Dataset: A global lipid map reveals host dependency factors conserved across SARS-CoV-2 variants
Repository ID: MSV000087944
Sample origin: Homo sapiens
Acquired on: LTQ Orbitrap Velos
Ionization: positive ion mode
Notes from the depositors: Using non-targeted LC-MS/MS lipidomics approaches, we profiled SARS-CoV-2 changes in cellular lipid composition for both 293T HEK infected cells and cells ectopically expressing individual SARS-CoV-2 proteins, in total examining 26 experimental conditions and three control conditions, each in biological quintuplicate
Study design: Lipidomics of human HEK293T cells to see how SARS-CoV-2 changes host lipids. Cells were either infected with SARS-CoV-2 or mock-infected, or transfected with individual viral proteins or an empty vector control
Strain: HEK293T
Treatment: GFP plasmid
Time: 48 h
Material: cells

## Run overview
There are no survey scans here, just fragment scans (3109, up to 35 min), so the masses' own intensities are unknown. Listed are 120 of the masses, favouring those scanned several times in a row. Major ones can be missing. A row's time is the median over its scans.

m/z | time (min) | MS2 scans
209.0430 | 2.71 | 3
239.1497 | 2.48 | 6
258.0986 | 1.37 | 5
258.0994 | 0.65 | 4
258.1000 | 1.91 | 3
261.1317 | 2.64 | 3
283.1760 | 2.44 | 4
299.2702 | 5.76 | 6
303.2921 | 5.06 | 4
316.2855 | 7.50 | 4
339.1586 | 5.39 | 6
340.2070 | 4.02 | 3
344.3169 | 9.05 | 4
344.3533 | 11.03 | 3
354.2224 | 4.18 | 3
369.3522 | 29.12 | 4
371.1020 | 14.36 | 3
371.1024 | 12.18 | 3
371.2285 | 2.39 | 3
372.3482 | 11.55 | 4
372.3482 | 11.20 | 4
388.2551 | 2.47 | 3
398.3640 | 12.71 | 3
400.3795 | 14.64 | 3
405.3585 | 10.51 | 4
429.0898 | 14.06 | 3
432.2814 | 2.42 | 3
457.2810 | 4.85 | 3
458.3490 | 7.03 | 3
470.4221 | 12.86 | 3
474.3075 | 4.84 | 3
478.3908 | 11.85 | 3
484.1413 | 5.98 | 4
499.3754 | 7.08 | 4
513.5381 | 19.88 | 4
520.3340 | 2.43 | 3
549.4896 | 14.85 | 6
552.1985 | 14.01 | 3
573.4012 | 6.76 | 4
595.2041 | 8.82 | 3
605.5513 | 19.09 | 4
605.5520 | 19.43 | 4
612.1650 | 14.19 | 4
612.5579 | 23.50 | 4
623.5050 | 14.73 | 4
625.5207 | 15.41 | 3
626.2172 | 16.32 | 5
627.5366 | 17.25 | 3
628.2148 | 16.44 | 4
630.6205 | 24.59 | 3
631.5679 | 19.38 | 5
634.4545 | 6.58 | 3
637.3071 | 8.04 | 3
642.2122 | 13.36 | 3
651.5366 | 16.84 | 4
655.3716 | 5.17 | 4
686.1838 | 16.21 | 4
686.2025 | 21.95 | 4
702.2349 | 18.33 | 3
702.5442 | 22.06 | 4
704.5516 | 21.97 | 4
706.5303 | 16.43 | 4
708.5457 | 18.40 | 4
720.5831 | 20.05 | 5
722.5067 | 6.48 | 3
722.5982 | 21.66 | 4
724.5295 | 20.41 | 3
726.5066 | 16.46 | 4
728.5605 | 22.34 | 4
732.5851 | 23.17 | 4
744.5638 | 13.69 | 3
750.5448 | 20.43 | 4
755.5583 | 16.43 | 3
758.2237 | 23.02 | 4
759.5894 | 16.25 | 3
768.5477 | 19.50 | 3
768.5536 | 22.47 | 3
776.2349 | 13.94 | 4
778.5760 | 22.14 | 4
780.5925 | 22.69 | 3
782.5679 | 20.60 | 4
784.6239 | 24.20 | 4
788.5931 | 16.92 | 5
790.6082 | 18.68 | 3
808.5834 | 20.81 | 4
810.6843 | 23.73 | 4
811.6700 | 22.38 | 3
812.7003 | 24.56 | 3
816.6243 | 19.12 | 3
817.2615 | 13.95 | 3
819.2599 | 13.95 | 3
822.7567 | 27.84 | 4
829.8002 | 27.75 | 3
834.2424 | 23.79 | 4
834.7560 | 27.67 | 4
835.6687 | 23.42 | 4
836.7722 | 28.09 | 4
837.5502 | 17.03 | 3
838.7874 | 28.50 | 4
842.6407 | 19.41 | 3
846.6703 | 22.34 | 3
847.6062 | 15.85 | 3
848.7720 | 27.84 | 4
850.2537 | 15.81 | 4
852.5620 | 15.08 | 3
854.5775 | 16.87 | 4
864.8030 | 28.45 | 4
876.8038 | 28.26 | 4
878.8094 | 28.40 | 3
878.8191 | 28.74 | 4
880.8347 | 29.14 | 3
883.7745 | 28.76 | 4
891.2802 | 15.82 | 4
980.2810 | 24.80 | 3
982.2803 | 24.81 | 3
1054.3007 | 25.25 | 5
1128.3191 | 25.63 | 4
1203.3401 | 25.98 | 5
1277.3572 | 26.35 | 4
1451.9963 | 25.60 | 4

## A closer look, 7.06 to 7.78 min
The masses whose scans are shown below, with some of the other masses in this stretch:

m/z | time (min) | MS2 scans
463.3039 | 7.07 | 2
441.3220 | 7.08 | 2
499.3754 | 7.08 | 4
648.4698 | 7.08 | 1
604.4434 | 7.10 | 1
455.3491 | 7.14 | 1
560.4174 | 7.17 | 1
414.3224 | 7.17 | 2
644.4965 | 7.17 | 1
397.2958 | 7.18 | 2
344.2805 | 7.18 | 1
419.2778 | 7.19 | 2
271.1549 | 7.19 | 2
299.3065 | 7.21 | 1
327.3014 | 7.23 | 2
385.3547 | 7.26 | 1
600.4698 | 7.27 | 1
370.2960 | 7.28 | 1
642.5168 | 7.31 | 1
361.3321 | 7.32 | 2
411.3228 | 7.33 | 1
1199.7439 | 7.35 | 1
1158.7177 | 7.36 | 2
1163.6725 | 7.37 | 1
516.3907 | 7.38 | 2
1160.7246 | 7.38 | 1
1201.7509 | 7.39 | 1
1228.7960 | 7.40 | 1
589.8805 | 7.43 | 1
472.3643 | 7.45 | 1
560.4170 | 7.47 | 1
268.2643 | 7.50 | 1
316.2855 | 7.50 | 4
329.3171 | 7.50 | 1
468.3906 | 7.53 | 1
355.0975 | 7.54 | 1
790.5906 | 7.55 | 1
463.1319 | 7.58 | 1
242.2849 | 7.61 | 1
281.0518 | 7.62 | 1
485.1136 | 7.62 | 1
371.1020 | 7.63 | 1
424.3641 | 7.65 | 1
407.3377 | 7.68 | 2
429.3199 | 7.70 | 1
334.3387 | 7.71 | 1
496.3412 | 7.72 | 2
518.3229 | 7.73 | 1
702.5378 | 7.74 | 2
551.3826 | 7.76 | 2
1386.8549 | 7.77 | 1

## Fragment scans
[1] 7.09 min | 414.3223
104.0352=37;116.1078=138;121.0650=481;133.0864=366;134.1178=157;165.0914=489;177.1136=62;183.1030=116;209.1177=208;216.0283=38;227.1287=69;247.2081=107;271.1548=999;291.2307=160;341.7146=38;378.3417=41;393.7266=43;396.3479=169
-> Ion C23H44NO5+, likely [M+NH4]+ of C23H40O5; structure open. Estimated probability 0.96.
Peaks:
121.0650 = C8H9O+
165.0914 = C10H13O2+
183.1030 = C10H15O3+
209.1177 = C12H17O3+
227.1287 = C12H19O4+ (C11H25NO lost)
271.1548 = C14H23O5+ (C9H21N lost)
Possible structures for C23H40O5 [M+NH4]+ (probability):
0.19 CCCCCCC(C)(C)c1ccc(OCCOCCOCCOCCO)cc1
0.81 other

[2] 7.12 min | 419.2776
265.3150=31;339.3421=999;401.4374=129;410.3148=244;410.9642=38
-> Composition C23H40NaO5+; not identified further. This ion alone may not settle the call. Much of the strong signal is not assigned to this ion.

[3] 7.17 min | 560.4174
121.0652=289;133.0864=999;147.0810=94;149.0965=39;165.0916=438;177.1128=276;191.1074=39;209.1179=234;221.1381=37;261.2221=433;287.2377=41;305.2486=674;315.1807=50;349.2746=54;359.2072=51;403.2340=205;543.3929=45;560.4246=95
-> Ion C30H58NO8+, likely [M+NH4]+ of C30H54O8; structure open. Estimated probability 0.95.
Peaks:
121.0652 = C8H9O+
147.0810 = C10H11O+
165.0916 = C10H13O2+
209.1179 = C12H17O3+
261.2221 = C18H29O+
287.2377 = C20H31O+
305.2486 = C20H33O2+
315.1807 = C16H27O6+
359.2072 = C18H31O7+
403.2340 = C20H35O8+ (C10H23N lost)

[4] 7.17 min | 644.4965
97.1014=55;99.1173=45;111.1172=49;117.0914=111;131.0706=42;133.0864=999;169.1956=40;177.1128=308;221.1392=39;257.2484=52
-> [M+NH4]+ of C32H66O11; a weak lead is CCCCCCCCCCCCOCCOCCOCCOCCOCCOCCOCCOCCOCCOCCO or something close to it. Estimated probability 0.70.
Peaks:
97.1014 = C7H13+
99.1173 = C7H15+
111.1172 = C8H15+
117.0914 = C6H13O2+
131.0706 = C6H11O3+
133.0864 = C6H13O3+
177.1128 = C8H17O4+
257.2484 = C16H33O2+

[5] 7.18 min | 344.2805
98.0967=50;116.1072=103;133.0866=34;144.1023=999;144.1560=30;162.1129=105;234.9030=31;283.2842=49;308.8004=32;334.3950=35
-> Composition C19H38NO4+; not identified further. Estimated probability 1.00.
Peaks:
98.0967 = C6H12N+
116.1072 = C6H14NO+
144.1023 = C7H14NO2+
162.1129 = C7H16NO3+ (C12H22O lost)

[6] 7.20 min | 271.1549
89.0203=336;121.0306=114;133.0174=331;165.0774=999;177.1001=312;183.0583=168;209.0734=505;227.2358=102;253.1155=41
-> Composition C14H23O5+; not identified further. This scan alone may not settle the call. Much of the strong signal is not assigned to this ion.

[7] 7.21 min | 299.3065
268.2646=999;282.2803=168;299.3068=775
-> Ion C18H39N2O+, likely [M+H]+ of C18H38N2O; structure open. Estimated probability 1.00.
Peaks:
268.2646 = C17H34NO+ (CH5N lost)
282.2803 = C18H36NO+ (NH3 lost)
299.3068 = precursor
Possible structures for C18H38N2O [M+H]+ (probability):
0.39 N-[3-(methylamino)propyl]tetradecanamide, CCCCCCCCCCCCCC(=O)NCCCNC
0.61 other

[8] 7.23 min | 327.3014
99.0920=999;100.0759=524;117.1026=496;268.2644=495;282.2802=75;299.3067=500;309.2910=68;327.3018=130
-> Composition C19H39N2O2+; not identified further. Estimated probability 1.00.
Peaks:
99.0920 = C5H11N2+
100.0759 = C5H10NO+
117.1026 = C5H13N2O+
268.2644 = C17H34NO+ (C2H5NO lost)
282.2802 = C18H36NO+ (CH3NO lost)
299.3067 = C18H39N2O+ (CO lost)
309.2910 = C19H37N2O+ (H2O lost)
327.3018 = precursor

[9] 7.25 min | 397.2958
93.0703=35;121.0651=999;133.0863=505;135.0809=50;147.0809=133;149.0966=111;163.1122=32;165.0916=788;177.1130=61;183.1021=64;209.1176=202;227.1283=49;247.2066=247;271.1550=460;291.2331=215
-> Appears at about the same time as scan 1, and the two masses fit one molecule, C23H40O5, as [M+NH4]+ there and [M+H]+ here. [M+H]+ of C23H40O5; a weak lead is nonoxynol 4, CCCCCCCCCc1ccc(OCCOCCOCCOCCO)cc1 or something close to it. Estimated probability 0.50.
Peaks:
121.0651 = C8H9O+
135.0809 = C9H11O+
147.0809 = C10H11O+
149.0966 = C10H13O+
165.0916 = C10H13O2+
183.1021 = C10H15O3+
209.1176 = C12H17O3+ (C11H24O2 lost)
227.1283 = C12H19O4+ (C11H22O lost)
247.2066 = C17H27O+ (C6H14O4 lost)
271.1550 = C14H23O5+ (C9H18 lost)
291.2331 = C19H31O2+ (C4H10O3 lost)
Possible structures for C23H40O5 [M+H]+ (probability):
0.08 nonoxynol 4, CCCCCCCCCc1ccc(OCCOCCOCCOCCO)cc1
0.06 CCCCCCC(C)(C)c1ccc(OCCOCCOCCOCCO)cc1
0.86 other

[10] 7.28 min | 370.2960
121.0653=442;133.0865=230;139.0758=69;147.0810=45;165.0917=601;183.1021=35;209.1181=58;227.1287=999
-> Ion C21H40NO4+, likely [M+NH4]+ of C21H36O4; structure open. Estimated probability 0.97.
Peaks:
121.0653 = C8H9O+
139.0758 = C8H11O2+
147.0810 = C10H11O+
165.0917 = C10H13O2+
227.1287 = C12H19O4+ (C9H21N lost)
Possible structures for C21H36O4 [M+NH4]+ (probability):
0.29 CCCCCCC(C)(C)c1ccc(OCCOCCOCCO)cc1
0.71 other

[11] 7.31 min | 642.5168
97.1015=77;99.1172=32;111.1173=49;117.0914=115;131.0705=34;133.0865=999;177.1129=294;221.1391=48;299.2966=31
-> Ion C33H72NO10+, likely [M+NH4]+ of C33H68O10; structure open. Estimated probability 0.99.
Peaks:
97.1015 = C7H13+
111.1173 = C8H15+
117.0914 = C6H13O2+
133.0865 = C6H13O3+
177.1129 = C8H17O4+
221.1391 = C10H21O5+

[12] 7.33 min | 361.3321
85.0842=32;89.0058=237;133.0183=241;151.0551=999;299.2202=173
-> Composition C21H45O4+; not identified further. This scan alone may not settle the call.

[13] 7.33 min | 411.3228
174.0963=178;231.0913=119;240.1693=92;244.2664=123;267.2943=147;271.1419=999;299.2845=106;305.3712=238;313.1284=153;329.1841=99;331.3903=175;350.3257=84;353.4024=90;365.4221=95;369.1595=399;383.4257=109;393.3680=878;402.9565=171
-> Composition C23H43N2O4+; not identified further. This ion alone may not settle the call. Much of the strong signal is not assigned to this ion.

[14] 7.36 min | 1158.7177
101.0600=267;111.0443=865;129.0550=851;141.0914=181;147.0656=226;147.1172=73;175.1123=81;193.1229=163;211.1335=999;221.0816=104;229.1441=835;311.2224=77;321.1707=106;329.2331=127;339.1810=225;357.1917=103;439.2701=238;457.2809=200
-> Tentative composition C60H104NO20+. Estimated probability 0.59.
Peaks:
101.0600 = C5H9O2+
111.0443 = C6H7O2+
129.0550 = C6H9O3+
141.0914 = C8H13O2+
147.0656 = C6H11O4+
147.1172 = C11H15+
175.1123 = C12H15O+
193.1229 = C12H17O2+
211.1335 = C12H19O3+
221.0816 = C12H13O4+
229.1441 = C12H21O4+
311.2224 = C18H31O4+
321.1707 = C18H25O5+
329.2331 = C18H33O5+
339.1810 = C18H27O6+
357.1917 = C18H29O7+
439.2701 = C24H39O7+
457.2809 = C24H41O8+

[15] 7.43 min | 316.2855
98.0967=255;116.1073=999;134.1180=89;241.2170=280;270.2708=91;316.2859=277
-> Ion C18H38NO3+, likely [M+H]+ of C18H37NO3; structure open. Estimated probability 0.99.
Peaks:
98.0967 = C6H12N+
116.1073 = C6H14NO+
134.1180 = C6H16NO2+ (C12H22O lost)
241.2170 = C15H29O2+ (C3H9NO lost)
316.2859 = precursor
Possible structures for C18H37NO3 [M+H]+ (probability):
0.24 N,N-bis(2-hydroxypropyl)dodecanamide, CCCCCCCCCCCC(=O)N(CC(C)O)CC(C)O
0.76 other

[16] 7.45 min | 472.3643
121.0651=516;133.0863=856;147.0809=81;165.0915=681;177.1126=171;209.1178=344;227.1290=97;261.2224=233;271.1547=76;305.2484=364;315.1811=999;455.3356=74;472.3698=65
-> Ion C26H50NO6+, likely [M+NH4]+ of C26H46O6; structure open. Estimated probability 0.92.
Peaks:
121.0651 = C8H9O+
147.0809 = C10H11O+
165.0915 = C10H13O2+
209.1178 = C12H17O3+
227.1290 = C12H19O4+
271.1547 = C14H23O5+
315.1811 = C16H27O6+ (C10H23N lost)
472.3698 = precursor
Possible structures for C26H46O6 [M+NH4]+ (probability):
0.15 CCCCCCCCCCc1ccc(OCCOCCOCCOCCOCCO)cc1 (in silico)
0.85 other

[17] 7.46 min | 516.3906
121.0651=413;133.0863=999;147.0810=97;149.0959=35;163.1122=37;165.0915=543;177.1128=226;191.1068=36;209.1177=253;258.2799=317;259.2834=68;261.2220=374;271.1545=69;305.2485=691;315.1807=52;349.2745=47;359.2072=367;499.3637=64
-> Composition C28H54NO7+; not identified further. Estimated probability 0.97.
Peaks:
121.0651 = C8H9O+
147.0810 = C10H11O+
165.0915 = C10H13O2+
209.1177 = C12H17O3+
258.2799 = C16H36NO+
261.2220 = C18H29O+
271.1545 = C14H23O5+
315.1807 = C16H27O6+
359.2072 = C18H31O7+ (C10H23N lost)
499.3637 = C28H51O7+ (NH3 lost)

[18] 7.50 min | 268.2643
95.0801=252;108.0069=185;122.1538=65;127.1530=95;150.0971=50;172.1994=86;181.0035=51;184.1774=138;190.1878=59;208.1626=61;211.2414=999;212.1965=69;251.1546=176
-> Tentative composition C17H34NO+. This scan alone may not settle the call.

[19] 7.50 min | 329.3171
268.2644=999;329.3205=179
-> Composition C19H41N2O2+; not identified further. This scan alone may not settle the call. Estimated probability 0.96.
Peaks:
268.2644 = C17H34NO+ (C2H7NO lost)
329.3205 = precursor
Possible structures for C19H40N2O2 [M+H]+ (probability):
0.25 N,N-dimethyl-3-(tetradecanoylamino)propan-1-amine oxide, CCCCCCCCCCCCCC(=O)NCCC[N+](C)(C)[O-]
0.75 other

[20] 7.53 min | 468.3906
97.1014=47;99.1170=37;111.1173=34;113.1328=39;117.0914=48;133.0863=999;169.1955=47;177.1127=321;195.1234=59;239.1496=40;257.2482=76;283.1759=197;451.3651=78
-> Ion C24H54NO7+, likely [M+NH4]+ of C24H50O7; structure open. Estimated probability 1.00.
Peaks:
97.1014 = C7H13+
117.0914 = C6H13O2+
169.1955 = C12H25+
195.1234 = C8H19O5+
239.1496 = C10H23O6+
257.2482 = C16H33O2+
283.1759 = C12H27O7+ (C12H27N lost)
451.3651 = C24H51O7+ (NH3 lost)
Possible structures for C24H50O7 [M+NH4]+ (probability):
0.55 Hexaethylene glycol monododecyl ether, CCCCCCCCCCCCOCCOCCOCCOCCOCCOCCO
0.45 other

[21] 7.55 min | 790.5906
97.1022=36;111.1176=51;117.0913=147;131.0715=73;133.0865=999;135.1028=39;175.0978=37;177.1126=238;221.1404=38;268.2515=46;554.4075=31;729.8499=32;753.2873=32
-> Ion C39H84NO14+, likely [M+NH4]+ of C39H80O14; structure open. Estimated probability 0.80.
Peaks:
111.1176 = C8H15+
117.0913 = C6H13O2+
131.0715 = C6H11O3+
133.0865 = C6H13O3+
177.1126 = C8H17O4+
Possible structures for C39H80O14 [M+NH4]+ (probability):
0.29 CCCCCCCCCCCCCOCCOCCOCCOCCOCCOCCOCCOCCOCCOCCOCCOCCOCCO
0.11 CC(C)CCCCCCCCCCOCCOCCOCCOCCOCCOCCOCCOCCOCCOCCOCCOCCOCCO
0.60 other

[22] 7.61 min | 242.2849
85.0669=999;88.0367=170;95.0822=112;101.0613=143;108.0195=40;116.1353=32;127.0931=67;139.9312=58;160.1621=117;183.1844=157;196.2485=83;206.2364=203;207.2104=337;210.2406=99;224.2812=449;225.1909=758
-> Composition C16H36N+; not identified further. Much of the strong signal is not assigned to this ion.

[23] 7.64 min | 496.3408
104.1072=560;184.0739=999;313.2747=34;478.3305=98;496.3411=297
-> lysophosphatidylcholine; LPC 16:0; C24H50NO7P; [M+H]+.
Peaks:
104.1072 = C5H14NO+
184.0739 = C5H15NO4P+
478.3305 = C24H49NO6P+ (H2O lost)
496.3411 = precursor

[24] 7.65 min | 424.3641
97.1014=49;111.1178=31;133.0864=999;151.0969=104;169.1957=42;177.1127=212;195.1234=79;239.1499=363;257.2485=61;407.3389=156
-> [M+NH4]+ of C22H46O6; probably Laureth-5, CCCCCCCCCCCCOCCOCCOCCOCCOCCO or a near isomer. Estimated probability 0.77.
Peaks:
97.1014 = C7H13+
151.0969 = C6H15O4+
169.1957 = C12H25+
195.1234 = C8H19O5+
239.1499 = C10H23O6+ (C12H27N lost)
407.3389 = C22H47O6+ (NH3 lost)

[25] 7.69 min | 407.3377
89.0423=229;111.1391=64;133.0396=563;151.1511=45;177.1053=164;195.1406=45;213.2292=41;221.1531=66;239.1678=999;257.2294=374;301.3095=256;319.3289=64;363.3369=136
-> Elutes with scan 24, and the two masses fit one molecule, C22H46O6, as [M+NH4]+ there and [M+H]+ here. The ion is then C22H47O6+.

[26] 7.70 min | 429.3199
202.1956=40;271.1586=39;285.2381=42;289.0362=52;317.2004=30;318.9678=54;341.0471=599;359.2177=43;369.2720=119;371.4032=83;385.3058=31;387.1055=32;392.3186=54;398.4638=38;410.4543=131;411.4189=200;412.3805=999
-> Comes out with scan 24, and together they fit one molecule, C22H46O6, as [M+NH4]+ there and [M+Na]+ here. So this ion is probably C22H46NaO6+.

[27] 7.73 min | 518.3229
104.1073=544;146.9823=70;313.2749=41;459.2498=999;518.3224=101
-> Appears at about the same time as scan 23, and the two masses fit one molecule, C24H50NO7P, as [M+H]+ there and [M+Na]+ here. Likely the lipid LPC 16:0 (C24H50NO7P, [M+Na]+). Estimated probability 0.73.
Peaks:
104.1073 = C5H14NO+
146.9823 = C2H5NaO4P+
313.2749 = C19H37O3+
459.2498 = C21H41NaO7P+ (C3H9N lost)
518.3224 = precursor

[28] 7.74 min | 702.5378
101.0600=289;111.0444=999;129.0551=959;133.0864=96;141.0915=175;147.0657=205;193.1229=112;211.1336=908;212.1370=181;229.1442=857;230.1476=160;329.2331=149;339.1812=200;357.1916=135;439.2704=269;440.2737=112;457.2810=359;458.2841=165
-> Ion C35H76NO12+, likely [M+NH4]+ of C35H72O12; structure open. This scan alone may not settle the call. Estimated probability 0.87.
Peaks:
101.0600 = C5H9O2+
111.0444 = C6H7O2+
129.0551 = C6H9O3+
133.0864 = C6H13O3+
141.0915 = C8H13O2+
147.0657 = C6H11O4+
193.1229 = C12H17O2+
211.1336 = C12H19O3+
229.1442 = C12H21O4+
329.2331 = C18H33O5+
339.1812 = C18H27O6+
357.1916 = C18H29O7+
Possible structures for C35H72O12 [M+NH4]+ (probability):
0.21 CCCCCCCCCCCCCOCCOCCOCCOCCOCCOCCOCCOCCOCCOCCOCCO
0.09 CC(C)CCCCCCCCCCOCCOCCOCCOCCOCCOCCOCCOCCOCCOCCOCCO
0.70 other

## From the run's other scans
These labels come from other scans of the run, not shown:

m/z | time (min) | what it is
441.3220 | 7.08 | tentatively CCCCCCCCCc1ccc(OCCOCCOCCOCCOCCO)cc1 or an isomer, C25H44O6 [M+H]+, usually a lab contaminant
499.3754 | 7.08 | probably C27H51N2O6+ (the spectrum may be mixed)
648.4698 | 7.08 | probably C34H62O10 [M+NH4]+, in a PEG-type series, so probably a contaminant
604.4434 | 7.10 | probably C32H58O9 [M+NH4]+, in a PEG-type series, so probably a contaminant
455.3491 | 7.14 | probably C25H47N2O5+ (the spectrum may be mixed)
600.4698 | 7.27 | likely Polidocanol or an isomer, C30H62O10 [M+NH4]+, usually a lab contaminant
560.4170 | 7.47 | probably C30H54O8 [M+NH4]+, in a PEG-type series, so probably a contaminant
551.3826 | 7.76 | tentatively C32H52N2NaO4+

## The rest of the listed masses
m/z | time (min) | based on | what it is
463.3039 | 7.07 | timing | probably [M+Na]+ of the molecule that gives 441.3220 (tentatively CCCCCCCCCc1ccc(OCCOCCOCCOCCOCCO)cc1 or an isomer), usually a lab contaminant
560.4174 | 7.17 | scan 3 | probably C30H54O8 [M+NH4]+, in a PEG-type series, so probably a contaminant
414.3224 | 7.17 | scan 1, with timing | probably [M+NH4]+ of the molecule that gives 397.2958 (tentatively nonoxynol 4 or an isomer), usually a lab contaminant
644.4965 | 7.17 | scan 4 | tentatively CCCCCCCCCCCCOCCOCCOCCOCCOCCOCCOCCOCCOCCOCCO or an isomer, C32H66O11 [M+NH4]+, usually a lab contaminant
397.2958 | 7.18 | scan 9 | tentatively nonoxynol 4 or an isomer, C23H40O5 [M+H]+, usually a lab contaminant
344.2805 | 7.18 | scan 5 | C19H38NO4+
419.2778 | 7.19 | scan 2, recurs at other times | probably C23H40NaO5+ (the spectrum may be mixed) (perhaps background, or a peak's tail)
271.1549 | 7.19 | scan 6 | probably C14H23O5+ (the spectrum may be mixed)
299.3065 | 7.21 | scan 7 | probably C18H38N2O [M+H]+
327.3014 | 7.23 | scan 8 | C19H39N2O2+
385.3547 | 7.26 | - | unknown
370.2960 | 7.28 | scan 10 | probably C21H36O4 [M+NH4]+
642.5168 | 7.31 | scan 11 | probably C33H68O10 [M+NH4]+
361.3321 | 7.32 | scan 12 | probably C21H45O4+
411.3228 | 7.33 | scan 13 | probably C23H43N2O4+ (the spectrum may be mixed)
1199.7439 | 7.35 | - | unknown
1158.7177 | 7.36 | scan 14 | tentatively C60H104NO20+
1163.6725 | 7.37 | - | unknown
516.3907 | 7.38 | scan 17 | C28H54NO7+, in a PEG-type series, so probably a contaminant
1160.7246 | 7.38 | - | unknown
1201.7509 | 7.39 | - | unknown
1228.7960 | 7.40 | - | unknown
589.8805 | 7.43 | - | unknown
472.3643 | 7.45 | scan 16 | probably C26H46O6 [M+NH4]+, in a PEG-type series, so probably a contaminant
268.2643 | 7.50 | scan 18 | tentatively C17H34NO+
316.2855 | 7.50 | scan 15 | probably C18H37NO3 [M+H]+
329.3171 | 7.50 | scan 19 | probably C19H41N2O2+
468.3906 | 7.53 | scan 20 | probably C24H50O7 [M+NH4]+
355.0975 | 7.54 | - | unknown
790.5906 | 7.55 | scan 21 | probably C39H80O14 [M+NH4]+
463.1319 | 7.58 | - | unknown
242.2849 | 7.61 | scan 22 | probably C16H36N+ (the spectrum may be mixed)
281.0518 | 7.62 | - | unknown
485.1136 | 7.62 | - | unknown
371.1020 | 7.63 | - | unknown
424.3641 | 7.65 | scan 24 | likely Laureth-5 or an isomer, C22H46O6 [M+NH4]+, usually a lab contaminant
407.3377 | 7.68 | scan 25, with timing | probably [M+H]+ of the molecule that gives 424.3641 (likely Laureth-5 or an isomer), usually a lab contaminant
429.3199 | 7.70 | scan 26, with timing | probably [M+Na]+ of the molecule that gives 424.3641 (likely Laureth-5 or an isomer), usually a lab contaminant
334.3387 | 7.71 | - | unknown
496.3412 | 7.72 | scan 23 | LPC 16:0, C24H50NO7P [M+H]+
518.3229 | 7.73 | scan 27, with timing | probably [M+Na]+ of the molecule that gives 496.3412 (LPC 16:0)
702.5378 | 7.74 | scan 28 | probably C35H72O12 [M+NH4]+
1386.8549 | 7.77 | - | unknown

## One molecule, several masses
- At 7.08 min, 2 masses probably come from one molecule, tentatively CCCCCCCCCc1ccc(OCCOCCOCCOCCOCCO)cc1 or an isomer (C25H44O6), usually a lab contaminant: 441.3220 [M+H]+ and 463.3039 [M+Na]+.
- At 7.18 min, 2 masses probably come from one molecule, tentatively nonoxynol 4 or an isomer (C23H40O5), usually a lab contaminant: 397.2958 [M+H]+ and 414.3224 [M+NH4]+.
- At 7.65 min, 3 masses probably come from one molecule, likely Laureth-5 or an isomer (C22H46O6), usually a lab contaminant: 424.3641 [M+NH4]+, 407.3377 [M+H]+ and 429.3199 [M+Na]+.
- At 7.72 min, 2 masses probably come from one molecule, LPC 16:0 (C24H50NO7P): 496.3412 [M+H]+ and 518.3229 [M+Na]+.